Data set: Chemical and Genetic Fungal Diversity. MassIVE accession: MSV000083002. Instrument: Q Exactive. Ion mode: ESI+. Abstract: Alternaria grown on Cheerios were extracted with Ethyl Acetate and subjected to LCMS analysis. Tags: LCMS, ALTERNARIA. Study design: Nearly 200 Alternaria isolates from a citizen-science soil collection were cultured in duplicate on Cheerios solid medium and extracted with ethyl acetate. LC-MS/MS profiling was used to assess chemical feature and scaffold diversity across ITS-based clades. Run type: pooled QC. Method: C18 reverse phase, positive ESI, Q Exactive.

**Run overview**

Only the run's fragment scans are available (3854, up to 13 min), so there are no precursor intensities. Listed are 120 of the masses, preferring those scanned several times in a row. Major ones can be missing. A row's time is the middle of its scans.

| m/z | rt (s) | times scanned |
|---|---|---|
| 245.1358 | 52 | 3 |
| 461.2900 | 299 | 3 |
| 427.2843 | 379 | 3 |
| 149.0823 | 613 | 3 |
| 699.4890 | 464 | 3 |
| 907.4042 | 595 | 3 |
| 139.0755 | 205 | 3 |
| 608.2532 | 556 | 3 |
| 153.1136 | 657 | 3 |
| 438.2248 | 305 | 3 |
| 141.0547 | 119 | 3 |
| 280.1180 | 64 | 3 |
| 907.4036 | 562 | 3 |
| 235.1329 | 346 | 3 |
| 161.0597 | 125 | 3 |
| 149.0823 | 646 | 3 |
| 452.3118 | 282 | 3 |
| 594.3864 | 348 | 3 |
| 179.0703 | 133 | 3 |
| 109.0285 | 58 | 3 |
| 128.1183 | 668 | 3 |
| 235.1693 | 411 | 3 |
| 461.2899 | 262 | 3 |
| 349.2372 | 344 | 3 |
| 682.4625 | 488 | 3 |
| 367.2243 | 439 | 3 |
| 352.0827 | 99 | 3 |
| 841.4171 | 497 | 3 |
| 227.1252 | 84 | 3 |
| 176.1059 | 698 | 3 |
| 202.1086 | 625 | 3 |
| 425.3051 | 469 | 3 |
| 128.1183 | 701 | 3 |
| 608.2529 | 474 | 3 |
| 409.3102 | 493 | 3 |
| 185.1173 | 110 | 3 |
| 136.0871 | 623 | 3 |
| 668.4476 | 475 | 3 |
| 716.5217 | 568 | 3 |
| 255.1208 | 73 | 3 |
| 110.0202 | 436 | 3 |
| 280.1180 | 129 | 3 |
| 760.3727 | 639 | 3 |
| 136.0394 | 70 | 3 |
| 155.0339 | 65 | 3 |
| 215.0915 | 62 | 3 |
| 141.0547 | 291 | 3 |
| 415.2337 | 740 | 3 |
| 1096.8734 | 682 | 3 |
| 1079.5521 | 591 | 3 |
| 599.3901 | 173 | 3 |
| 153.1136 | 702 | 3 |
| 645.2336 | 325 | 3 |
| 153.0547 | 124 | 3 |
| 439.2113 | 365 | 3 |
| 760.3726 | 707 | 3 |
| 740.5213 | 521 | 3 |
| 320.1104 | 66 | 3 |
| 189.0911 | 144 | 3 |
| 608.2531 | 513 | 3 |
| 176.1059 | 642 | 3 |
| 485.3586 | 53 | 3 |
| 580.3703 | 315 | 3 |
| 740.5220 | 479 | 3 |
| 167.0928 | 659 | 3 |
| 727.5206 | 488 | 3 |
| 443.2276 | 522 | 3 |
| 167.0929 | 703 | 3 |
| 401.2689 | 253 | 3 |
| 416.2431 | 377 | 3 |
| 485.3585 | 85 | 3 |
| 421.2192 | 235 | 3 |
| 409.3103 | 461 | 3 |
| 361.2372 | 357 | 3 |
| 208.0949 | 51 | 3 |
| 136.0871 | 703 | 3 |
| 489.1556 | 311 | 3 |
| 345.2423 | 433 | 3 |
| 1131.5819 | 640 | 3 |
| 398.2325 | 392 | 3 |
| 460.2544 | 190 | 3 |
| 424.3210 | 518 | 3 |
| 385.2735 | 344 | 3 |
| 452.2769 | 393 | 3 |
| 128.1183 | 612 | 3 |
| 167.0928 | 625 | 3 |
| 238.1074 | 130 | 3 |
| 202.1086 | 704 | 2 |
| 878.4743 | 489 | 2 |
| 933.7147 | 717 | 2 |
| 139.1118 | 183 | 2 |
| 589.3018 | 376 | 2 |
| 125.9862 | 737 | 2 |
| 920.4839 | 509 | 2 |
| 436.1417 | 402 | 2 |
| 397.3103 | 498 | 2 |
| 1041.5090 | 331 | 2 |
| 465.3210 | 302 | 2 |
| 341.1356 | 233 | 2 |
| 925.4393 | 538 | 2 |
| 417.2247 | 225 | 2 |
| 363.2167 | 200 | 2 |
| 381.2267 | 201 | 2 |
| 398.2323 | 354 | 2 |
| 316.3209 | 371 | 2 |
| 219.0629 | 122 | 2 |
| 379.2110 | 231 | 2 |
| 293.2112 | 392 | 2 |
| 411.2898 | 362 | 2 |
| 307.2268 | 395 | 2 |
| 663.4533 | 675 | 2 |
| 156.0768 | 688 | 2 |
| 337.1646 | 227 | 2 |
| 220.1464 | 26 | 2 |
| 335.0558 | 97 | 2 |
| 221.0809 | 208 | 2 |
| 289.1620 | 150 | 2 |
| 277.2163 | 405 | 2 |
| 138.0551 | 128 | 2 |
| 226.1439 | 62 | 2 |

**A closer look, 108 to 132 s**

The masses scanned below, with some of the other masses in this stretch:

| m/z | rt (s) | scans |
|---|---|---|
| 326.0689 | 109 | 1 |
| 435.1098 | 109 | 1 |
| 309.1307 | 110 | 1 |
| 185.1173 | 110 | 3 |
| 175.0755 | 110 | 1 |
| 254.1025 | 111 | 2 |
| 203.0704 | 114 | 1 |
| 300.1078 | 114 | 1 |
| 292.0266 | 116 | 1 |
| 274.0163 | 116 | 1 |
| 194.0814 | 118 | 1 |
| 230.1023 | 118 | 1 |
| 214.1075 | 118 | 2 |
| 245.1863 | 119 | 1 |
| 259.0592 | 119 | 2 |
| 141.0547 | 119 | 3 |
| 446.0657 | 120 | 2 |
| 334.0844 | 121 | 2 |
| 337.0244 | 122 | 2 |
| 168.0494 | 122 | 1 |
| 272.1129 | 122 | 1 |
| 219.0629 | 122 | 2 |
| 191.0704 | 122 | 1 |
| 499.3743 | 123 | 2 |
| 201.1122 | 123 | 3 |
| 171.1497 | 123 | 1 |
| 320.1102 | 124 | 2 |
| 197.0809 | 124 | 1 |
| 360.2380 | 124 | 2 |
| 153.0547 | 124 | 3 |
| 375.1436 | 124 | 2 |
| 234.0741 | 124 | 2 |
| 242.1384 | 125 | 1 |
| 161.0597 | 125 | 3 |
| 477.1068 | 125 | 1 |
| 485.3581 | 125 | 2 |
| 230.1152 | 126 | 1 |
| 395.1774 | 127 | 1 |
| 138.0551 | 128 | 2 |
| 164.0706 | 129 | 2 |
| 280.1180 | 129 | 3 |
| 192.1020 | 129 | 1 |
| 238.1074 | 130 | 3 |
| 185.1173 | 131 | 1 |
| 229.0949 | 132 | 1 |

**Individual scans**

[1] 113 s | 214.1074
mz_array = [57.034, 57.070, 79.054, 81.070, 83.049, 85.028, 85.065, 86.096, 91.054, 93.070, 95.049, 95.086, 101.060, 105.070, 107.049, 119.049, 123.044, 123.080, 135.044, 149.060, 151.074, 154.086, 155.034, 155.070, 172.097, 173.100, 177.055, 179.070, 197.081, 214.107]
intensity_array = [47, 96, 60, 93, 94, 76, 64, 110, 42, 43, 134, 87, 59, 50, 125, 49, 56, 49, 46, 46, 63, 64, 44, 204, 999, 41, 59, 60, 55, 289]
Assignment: Composition C10H16NO4+; not identified further.
Fragment ions: 214.107 precursor | 197.081 C10H13O4+ (NH3 lost) | 179.070 C10H11O3+ (H2O + NH3 lost) | 172.097 C8H14NO3+ (C2H2O lost) | 155.070 C8H11O3+ (C2H5NO lost) | 155.034 C7H7O4+ (C3H9N lost) | 154.086 C8H12NO2+ (C2H4O2 lost) | 149.060 C9H9O2+ | 135.044 C8H7O2+ | 123.080 C8H11O+ (C2H5NO3 lost) | 123.044 C7H7O2+ (C3H9NO2 lost) | 119.049 C8H7O+ | 107.049 C7H7O+ | 105.070 C8H9+ | 101.060 C5H9O2+ | 95.086 C7H11+ | 95.049 C6H7O+ | 93.070 C7H9+ | 91.054 C7H7+ | 85.065 C5H9O+ | 85.028 C4H5O2+ | 83.049 C5H7O+ | 81.070 C6H9+ | 79.054 C6H7+ | 57.070 C4H9+ | 57.034 C3H5O+

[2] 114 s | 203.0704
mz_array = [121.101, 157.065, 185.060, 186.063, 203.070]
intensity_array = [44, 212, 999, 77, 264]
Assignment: Composition C12H11O3+; not identified further.
Fragment ions: 203.070 precursor | 185.060 C12H9O2+ (H2O lost) | 157.065 C11H9O+ (CH2O2 lost)

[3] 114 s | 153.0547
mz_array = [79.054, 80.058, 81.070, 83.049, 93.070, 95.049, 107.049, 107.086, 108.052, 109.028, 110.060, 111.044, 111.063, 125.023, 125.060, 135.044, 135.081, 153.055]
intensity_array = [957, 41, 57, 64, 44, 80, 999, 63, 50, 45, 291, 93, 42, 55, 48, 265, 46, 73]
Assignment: Ion C8H9O3+, likely [M+H]+ of C8H8O3; structure open.
Fragment ions: 153.055 precursor | 135.044 C8H7O2+ (H2O lost) | 125.060 C7H9O2+ (CO lost) | 125.023 C6H5O3+ (C2H4 lost) | 111.044 C6H7O2+ (C2H2O lost) | 109.028 C6H5O2+ (C2H4O lost) | 107.049 C7H7O+ (CH2O2 lost) | 95.049 C6H7O+ (C2H2O2 lost) | 83.049 C5H7O+ (C3H2O2 lost) | 81.070 C6H9+ (C2O3 lost) | 79.054 C6H7+ (C2H2O3 lost)
Chance of each structure for C8H8O3 [M+H]+: 6,8a-dihydro-4aH-pyrano[3,2-b]pyran-2-one, O=C1C=CC2OCC=CC2O1: 6% | CC1OC1C=C1C=CC(=O)O1 (in silico): 6% | 5-[(E)-4-hydroxybut-2-enylidene]furan-2-one, O=C1C=CC(=CC=CCO)O1: 3% | not listed: 85%

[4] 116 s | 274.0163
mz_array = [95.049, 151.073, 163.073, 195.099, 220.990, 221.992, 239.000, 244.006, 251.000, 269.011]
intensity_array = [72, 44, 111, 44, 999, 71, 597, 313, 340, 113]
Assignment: Losses from the precursor: CH2O to 244.006. No formula scored well. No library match.

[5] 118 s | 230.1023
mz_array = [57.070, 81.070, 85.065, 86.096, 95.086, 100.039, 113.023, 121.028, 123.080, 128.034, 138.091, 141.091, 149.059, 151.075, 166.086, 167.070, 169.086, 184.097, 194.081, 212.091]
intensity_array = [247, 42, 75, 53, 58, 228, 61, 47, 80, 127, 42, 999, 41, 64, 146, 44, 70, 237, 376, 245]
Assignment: Ion C10H16NO5+, likely [M+H]+ of C10H15NO5; structure open.
Fragment ions: 212.091 C10H14NO4+ (H2O lost) | 194.081 C10H12NO3+ (2 H2O lost) | 184.097 C9H14NO3+ (CH2O2 lost) | 169.086 C9H13O3+ (CH3NO2 lost) | 167.070 C9H11O3+ (CH5NO2 lost) | 166.086 C9H12NO2+ (CH2O2 + H2O lost) | 151.075 C9H11O2+ (CH5NO3 lost) | 149.059 C9H9O2+ | 141.091 C8H13O2+ (C2H3NO3 lost) | 138.091 C8H12NO+ (C2H4O4 lost) | 128.034 C5H6NO3+ | 123.080 C8H11O+ | 121.028 C7H5O2+ | 113.023 C5H5O3+ | 100.039 C4H6NO2+ | 95.086 C7H11+ | 86.096 C5H12N+ | 85.065 C5H9O+ | 81.070 C6H9+ | 57.070 C4H9+

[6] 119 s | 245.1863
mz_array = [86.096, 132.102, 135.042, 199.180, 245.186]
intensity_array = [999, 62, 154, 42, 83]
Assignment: Ion C12H25N2O3+, likely [M+H]+ of C12H24N2O3; structure open. Class: Carboxylic acids and derivatives.
Fragment ions: 245.186 precursor | 199.180 C11H23N2O+ (CH2O2 lost) | 132.102 C6H14NO2+ | 86.096 C5H12N+
Chance of each structure for C12H24N2O3 [M+H]+: Isoleucylisoleucine, CCC(C)C(N)C(=O)NC(C(=O)O)C(C)CC: 6% | Leucylleucine, CC(C)CC(N)C(=O)NC(CC(C)C)C(=O)O: 5% | H-Leu-Ile-OH, CCC(C)C(NC(=O)C(N)CC(C)C)C(=O)O: 5% | H-Ile-Leu-OH, CCC(C)C(N)C(=O)NC(CC(C)C)C(=O)O: 4% | not listed: 80%

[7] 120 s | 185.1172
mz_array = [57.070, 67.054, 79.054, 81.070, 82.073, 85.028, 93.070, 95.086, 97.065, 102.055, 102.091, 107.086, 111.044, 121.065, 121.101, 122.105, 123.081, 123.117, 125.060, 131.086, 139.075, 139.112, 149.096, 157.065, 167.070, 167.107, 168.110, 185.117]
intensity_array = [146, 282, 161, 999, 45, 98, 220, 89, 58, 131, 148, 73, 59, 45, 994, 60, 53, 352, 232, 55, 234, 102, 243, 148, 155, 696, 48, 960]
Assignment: Ion C10H17O3+, likely [M+H]+ of C10H16O3; structure open.
Fragment ions: 185.117 precursor | 167.107 C10H15O2+ (H2O lost) | 149.096 C10H13O+ (2 H2O lost) | 139.112 C9H15O+ (CH2O2 lost) | 139.075 C8H11O2+ (C2H6O lost) | 131.086 C10H11+ (3 H2O lost) | 125.060 C7H9O2+ (C3H8O lost) | 123.117 C9H15+ (CH2O3 lost) | 123.081 C8H11O+ (C2H6O2 lost) | 121.101 C9H13+ (CH2O2 + H2O lost) | 121.065 C8H9O+ | 111.044 C6H7O2+ (C4H10O lost) | 107.086 C8H11+ (C2H6O3 lost) | 97.065 C6H9O+ (C4H8O2 lost) | 95.086 C7H11+ (C3H6O3 lost) | 93.070 C7H9+ (C3H8O3 lost) | 85.028 C4H5O2+ | 81.070 C6H9+ | 79.054 C6H7+ | 67.054 C5H7+ | 57.070 C4H9+

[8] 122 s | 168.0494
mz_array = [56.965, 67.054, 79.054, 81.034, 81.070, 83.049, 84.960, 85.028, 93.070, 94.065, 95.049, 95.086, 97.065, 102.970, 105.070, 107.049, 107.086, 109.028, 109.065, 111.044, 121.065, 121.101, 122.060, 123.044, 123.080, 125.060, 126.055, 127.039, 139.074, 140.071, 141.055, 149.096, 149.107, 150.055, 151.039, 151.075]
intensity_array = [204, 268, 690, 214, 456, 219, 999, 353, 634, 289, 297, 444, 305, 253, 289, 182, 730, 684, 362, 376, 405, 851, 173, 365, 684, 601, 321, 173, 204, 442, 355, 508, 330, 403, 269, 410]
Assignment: Fragments with one fitting formula: 122.060 C7H8NO+, 121.065 C8H9O+, 109.065 C7H9O+, 107.049 C7H7O+, 105.070 C8H9+, 95.049 C6H7O+, 94.065 C6H8N+, 93.070 C7H9+, 83.049 C5H7O+, 81.070 C6H9+, 81.034 C5H5O+, 79.054 C6H7+, 67.054 C5H7+. No formula scored well. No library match.

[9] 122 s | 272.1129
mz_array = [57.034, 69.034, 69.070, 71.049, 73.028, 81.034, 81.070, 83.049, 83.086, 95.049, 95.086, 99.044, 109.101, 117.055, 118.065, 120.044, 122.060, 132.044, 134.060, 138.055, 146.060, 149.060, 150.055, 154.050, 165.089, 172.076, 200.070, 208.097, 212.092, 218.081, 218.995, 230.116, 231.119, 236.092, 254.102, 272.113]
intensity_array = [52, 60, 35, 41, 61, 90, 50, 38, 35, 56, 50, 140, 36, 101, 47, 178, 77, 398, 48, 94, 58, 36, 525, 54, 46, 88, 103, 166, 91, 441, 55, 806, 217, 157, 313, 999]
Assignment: Composition C12H18NO6+; not identified further.
Fragment ions: 272.113 precursor | 254.102 C12H16NO5+ (H2O lost) | 236.092 C12H14NO4+ (2 H2O lost) | 218.081 C12H12NO3+ (3 H2O lost) | 212.092 C10H14NO4+ (C2H4O2 lost) | 208.097 C11H14NO3+ (CH2O2 + H2O lost) | 200.070 C12H10NO2+ | 172.076 C11H10NO+ | 154.050 C7H8NO3+ | 150.055 C8H8NO2+ | 149.060 C9H9O2+ | 146.060 C9H8NO+ | 138.055 C7H8NO2+ | 134.060 C8H8NO+ | 132.044 C8H6NO+ | 122.060 C7H8NO+ | 120.044 C7H6NO+ | 118.065 C8H8N+ | 117.055 C5H9O3+ | 109.101 C8H13+ | 99.044 C5H7O2+ | 95.086 C7H11+ | 95.049 C6H7O+ | 83.086 C6H11+ | 83.049 C5H7O+ | 81.070 C6H9+ | 81.034 C5H5O+ | 73.028 C3H5O2+ | 71.049 C4H7O+ | 69.070 C5H9+ | 69.034 C4H5O+ | 57.034 C3H5O+

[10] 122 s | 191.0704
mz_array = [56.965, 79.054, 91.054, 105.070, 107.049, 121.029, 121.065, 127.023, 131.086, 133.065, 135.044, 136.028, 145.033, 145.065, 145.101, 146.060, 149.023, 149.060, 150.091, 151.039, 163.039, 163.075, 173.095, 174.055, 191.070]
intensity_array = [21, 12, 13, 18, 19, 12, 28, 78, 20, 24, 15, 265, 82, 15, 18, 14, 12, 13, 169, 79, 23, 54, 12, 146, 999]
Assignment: Likely calcium adduct ion: CaC5H15N2O3+.

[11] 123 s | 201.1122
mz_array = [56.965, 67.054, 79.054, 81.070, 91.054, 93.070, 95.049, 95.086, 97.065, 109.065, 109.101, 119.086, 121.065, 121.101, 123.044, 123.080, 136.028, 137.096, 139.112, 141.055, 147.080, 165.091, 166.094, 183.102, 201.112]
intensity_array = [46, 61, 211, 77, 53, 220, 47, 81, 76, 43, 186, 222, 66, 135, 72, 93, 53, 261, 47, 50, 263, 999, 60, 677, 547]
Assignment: Ion C10H17O4+, likely [M+H]+ of C10H16O4; structure open.
Fragment ions: 201.112 precursor | 183.102 C10H15O3+ (H2O lost) | 165.091 C10H13O2+ (2 H2O lost) | 147.080 C10H11O+ (3 H2O lost) | 141.055 C7H9O3+ (C3H8O lost) | 139.112 C9H15O+ (CH2O3 lost) | 137.096 C9H13O+ (CH2O2 + H2O lost) | 123.080 C8H11O+ (C2H6O3 lost) | 123.044 C7H7O2+ | 121.101 C9H13+ (CH4O4 lost) | 121.065 C8H9O+ | 119.086 C9H11+ | 109.101 C8H13+ (C2H4O4 lost) | 109.065 C7H9O+ (C3H8O3 lost) | 97.065 C6H9O+ | 95.086 C7H11+ | 95.049 C6H7O+ | 93.070 C7H9+ | 91.054 C7H7+ | 81.070 C6H9+ | 79.054 C6H7+ | 67.054 C5H7+

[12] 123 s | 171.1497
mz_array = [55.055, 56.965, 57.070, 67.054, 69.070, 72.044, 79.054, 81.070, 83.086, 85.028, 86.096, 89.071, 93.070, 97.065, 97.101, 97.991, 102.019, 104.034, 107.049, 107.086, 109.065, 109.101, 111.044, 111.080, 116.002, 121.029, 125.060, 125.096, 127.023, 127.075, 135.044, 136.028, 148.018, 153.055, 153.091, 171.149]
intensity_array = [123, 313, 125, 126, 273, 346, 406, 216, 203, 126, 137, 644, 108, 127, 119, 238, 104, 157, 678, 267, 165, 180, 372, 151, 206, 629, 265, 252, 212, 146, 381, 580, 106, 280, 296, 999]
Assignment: Ion formula probably C9H19N2O+. This scan alone may not settle the call.

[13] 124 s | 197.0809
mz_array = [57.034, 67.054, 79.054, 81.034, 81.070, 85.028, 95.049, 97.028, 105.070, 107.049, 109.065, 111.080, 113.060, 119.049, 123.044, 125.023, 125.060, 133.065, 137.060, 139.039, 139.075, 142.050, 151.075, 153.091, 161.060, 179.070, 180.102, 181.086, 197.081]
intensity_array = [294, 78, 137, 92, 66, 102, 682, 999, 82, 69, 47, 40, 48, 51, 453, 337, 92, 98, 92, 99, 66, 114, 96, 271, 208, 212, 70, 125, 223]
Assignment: Composition C10H13O4+; not identified further.
Fragment ions: 197.081 precursor | 179.070 C10H11O3+ (H2O lost) | 161.060 C10H9O2+ (2 H2O lost) | 153.091 C9H13O2+ (CO2 lost) | 151.075 C9H11O2+ (CH2O2 lost) | 139.075 C8H11O2+ (C2H2O2 lost) | 139.039 C7H7O3+ (C3H6O lost) | 137.060 C8H9O2+ (C2H4O2 lost) | 133.065 C9H9O+ (CH2O2 + H2O lost) | 125.060 C7H9O2+ (C3H4O2 lost) | 125.023 C6H5O3+ (C4H8O lost) | 123.044 C7H7O2+ (C3H6O2 lost) | 119.049 C8H7O+ (C2H6O3 lost) | 113.060 C6H9O2+ (C4H4O2 lost) | 111.080 C7H11O+ (C3H2O3 lost) | 109.065 C7H9O+ (C3H4O3 lost) | 107.049 C7H7O+ (C3H6O3 lost) | 105.070 C8H9+ (C2H4O4 lost) | 97.028 C5H5O2+ | 95.049 C6H7O+ | 85.028 C4H5O2+ | 81.070 C6H9+ | 81.034 C5H5O+ | 79.054 C6H7+ | 67.054 C5H7+ | 57.034 C3H5O+

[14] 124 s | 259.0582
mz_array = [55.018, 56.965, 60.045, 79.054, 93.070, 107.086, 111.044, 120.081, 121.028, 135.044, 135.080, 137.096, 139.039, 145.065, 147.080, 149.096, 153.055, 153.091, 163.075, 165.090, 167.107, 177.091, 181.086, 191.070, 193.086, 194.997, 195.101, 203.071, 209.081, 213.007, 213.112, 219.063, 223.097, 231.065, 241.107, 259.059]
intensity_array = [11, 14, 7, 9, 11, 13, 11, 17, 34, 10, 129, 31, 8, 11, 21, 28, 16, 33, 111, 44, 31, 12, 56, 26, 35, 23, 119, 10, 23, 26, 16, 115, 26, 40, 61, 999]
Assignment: Fragments with one fitting formula: 153.055 C8H9O3+, 139.039 C7H7O3+, 135.080 C9H11O+, 111.044 C6H7O2+, 107.086 C8H11+, 93.070 C7H9+, 79.054 C6H7+, 60.045 C2H6NO+, 55.018 C3H3O+. No formula scored well. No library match.

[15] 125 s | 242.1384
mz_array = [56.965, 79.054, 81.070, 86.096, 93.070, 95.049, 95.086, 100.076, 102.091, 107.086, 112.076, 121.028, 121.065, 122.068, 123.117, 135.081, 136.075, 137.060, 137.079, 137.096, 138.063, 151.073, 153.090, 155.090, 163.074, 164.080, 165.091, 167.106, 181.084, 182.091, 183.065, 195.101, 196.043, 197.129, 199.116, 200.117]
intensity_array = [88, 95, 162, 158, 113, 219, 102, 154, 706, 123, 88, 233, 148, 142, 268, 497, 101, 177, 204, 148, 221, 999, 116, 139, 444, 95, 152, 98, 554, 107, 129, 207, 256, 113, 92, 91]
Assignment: Composition C12H20NO4+; not identified further.
Fragment ions: 195.101 C11H15O3+ (CH5NO lost) | 183.065 C9H11O4+ (C3H9N lost) | 167.106 C10H15O2+ (C2H5NO2 lost) | 165.091 C10H13O2+ (C2H7NO2 lost) | 153.090 C9H13O2+ (C3H7NO2 lost) | 137.096 C9H13O+ | 137.060 C8H9O2+ | 135.081 C9H11O+ | 123.117 C9H15+ | 121.065 C8H9O+ | 121.028 C7H5O2+ | 107.086 C8H11+ | 95.086 C7H11+ | 95.049 C6H7O+ | 93.070 C7H9+ | 81.070 C6H9+ | 79.054 C6H7+

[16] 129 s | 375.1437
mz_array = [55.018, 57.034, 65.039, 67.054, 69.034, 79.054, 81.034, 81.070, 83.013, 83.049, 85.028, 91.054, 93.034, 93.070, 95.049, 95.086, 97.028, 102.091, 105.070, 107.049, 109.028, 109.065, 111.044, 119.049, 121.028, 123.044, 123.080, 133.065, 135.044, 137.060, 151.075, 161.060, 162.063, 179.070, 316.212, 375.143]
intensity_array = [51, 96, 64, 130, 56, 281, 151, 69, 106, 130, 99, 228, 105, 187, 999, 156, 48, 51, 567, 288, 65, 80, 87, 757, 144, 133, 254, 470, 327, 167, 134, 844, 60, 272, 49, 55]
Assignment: Ion formula probably C20H23O7+.
Fragment ions: 375.143 precursor | 179.070 C10H11O3+ | 161.060 C10H9O2+ | 151.075 C9H11O2+ | 137.060 C8H9O2+ | 135.044 C8H7O2+ | 133.065 C9H9O+ | 123.080 C8H11O+ | 123.044 C7H7O2+ | 121.028 C7H5O2+ | 119.049 C8H7O+ | 111.044 C6H7O2+ | 109.065 C7H9O+ | 109.028 C6H5O2+ | 107.049 C7H7O+ | 105.070 C8H9+ | 97.028 C5H5O2+ | 95.086 C7H11+ | 95.049 C6H7O+ | 93.070 C7H9+ | 93.034 C6H5O+ | 91.054 C7H7+ | 85.028 C4H5O2+ | 83.049 C5H7O+ | 83.013 C4H3O2+ | 81.070 C6H9+ | 81.034 C5H5O+ | 79.054 C6H7+ | 69.034 C4H5O+ | 67.054 C5H7+ | 65.039 C5H5+ | 57.034 C3H5O+ | 55.018 C3H3O+

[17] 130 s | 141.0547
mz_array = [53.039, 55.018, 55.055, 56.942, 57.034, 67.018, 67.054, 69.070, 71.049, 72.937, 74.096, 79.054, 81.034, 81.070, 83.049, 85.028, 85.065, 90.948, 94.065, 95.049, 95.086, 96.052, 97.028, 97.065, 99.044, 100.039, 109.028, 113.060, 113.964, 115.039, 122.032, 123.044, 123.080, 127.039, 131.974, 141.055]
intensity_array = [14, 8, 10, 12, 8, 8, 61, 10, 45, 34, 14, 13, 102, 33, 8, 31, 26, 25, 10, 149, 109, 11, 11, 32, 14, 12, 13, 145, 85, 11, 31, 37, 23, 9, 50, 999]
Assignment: Ion C7H9O3+, likely [M+H]+ of C7H8O3; structure open.
Fragment ions: 141.055 precursor | 127.039 C6H7O3+ (CH2 lost) | 123.044 C7H7O2+ (H2O lost) | 115.039 C5H7O3+ (C2H2 lost) | 113.060 C6H9O2+ (CO lost) | 109.028 C6H5O2+ (CH4O lost) | 99.044 C5H7O2+ (C2H2O lost) | 97.065 C6H9O+ (CO2 lost) | 97.028 C5H5O2+ (C2H4O lost) | 95.049 C6H7O+ (CH2O2 lost) | 85.065 C5H9O+ (C2O2 lost) | 85.028 C4H5O2+ (C3H4O lost) | 83.049 C5H7O+ (C2H2O2 lost) | 81.034 C5H5O+ (C2H4O2 lost) | 79.054 C6H7+ (CH2O3 lost) | 71.049 C4H7O+ (C3H2O2 lost) | 69.070 C5H9+ (C2O3 lost) | 67.054 C5H7+ (C2H2O3 lost) | 67.018 C4H3O+ (C3H6O2 lost) | 57.034 C3H5O+ (C4H4O2 lost) | 55.055 C4H7+ (C3H2O3 lost) | 55.018 C3H3O+ (C4H6O2 lost) | 53.039 C4H5+ (C3H4O3 lost)

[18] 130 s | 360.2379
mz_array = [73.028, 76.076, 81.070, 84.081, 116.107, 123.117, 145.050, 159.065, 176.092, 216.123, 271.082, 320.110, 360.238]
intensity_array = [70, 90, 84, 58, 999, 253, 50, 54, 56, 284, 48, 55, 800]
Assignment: Ion C18H34NO6+, likely [M+H]+ of C18H33NO6; structure open.
Fragment ions: 360.238 precursor | 216.123 C10H18NO4+ | 176.092 C7H14NO4+ | 159.065 C7H11O4+ | 145.050 C6H9O4+ | 123.117 C9H15+ | 116.107 C6H14NO+ | 84.081 C5H10N+ | 81.070 C6H9+ | 76.076 C3H10NO+ | 73.028 C3H5O2+

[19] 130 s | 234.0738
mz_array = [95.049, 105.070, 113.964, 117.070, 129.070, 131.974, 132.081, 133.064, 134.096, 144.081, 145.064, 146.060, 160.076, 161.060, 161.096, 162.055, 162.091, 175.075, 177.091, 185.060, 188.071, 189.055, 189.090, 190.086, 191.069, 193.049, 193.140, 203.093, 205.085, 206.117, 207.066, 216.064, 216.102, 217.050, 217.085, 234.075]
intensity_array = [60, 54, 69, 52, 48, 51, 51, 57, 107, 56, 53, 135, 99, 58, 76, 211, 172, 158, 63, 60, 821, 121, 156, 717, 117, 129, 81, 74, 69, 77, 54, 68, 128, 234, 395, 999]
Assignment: Ion formula probably C10H13NNaO4+. Another ion of the same compound would help confirm this.

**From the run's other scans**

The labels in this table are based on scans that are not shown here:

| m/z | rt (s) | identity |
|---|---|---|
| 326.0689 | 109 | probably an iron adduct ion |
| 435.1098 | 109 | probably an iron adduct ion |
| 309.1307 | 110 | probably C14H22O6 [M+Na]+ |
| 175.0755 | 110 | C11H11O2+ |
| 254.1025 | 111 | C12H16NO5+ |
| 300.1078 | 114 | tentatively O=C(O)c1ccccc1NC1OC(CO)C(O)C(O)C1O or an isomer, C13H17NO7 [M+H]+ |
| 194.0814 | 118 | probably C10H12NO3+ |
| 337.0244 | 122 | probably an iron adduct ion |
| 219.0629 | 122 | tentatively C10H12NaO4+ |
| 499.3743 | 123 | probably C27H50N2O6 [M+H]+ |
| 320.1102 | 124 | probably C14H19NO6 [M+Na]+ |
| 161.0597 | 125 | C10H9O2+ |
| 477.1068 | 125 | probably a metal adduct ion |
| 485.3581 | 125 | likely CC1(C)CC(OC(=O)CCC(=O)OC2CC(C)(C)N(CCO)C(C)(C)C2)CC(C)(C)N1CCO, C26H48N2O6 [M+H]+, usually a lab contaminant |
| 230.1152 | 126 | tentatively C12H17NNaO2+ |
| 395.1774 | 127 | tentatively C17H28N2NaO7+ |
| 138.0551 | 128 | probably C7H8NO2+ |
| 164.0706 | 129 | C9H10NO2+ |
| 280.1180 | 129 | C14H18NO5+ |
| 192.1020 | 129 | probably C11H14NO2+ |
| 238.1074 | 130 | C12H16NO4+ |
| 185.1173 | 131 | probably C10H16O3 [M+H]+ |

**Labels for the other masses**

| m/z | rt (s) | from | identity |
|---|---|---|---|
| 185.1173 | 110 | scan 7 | probably C10H16O3 [M+H]+ |
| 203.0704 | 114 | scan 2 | C12H11O3+ |
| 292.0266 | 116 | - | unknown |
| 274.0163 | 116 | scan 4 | unknown |
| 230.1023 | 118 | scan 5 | probably C10H15NO5 [M+H]+ |
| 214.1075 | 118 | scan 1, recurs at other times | C10H16NO4+ (perhaps background, or a peak's tail) |
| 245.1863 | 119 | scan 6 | probably C12H24N2O3 [M+H]+ |
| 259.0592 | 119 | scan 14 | unknown |
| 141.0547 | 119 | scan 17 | probably C7H8O3 [M+H]+ |
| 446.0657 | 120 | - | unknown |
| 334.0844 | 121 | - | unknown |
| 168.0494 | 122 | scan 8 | unknown |
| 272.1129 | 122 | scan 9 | C12H18NO6+ |
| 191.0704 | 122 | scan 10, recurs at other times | probably a calcium adduct ion (perhaps background, or a peak's tail) |
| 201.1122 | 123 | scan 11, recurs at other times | probably C10H16O4 [M+H]+ (perhaps background, or a peak's tail) |
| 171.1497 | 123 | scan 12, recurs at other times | tentatively C9H19N2O+ (perhaps background, or a peak's tail) |
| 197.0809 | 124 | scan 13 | C10H13O4+ |
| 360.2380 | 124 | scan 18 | probably C18H33NO6 [M+H]+ |
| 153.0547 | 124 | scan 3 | probably C8H8O3 [M+H]+ |
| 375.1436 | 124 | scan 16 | tentatively C20H23O7+ |
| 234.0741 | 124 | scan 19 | tentatively C10H13NNaO4+ |
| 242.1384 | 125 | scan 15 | C12H20NO4+ |
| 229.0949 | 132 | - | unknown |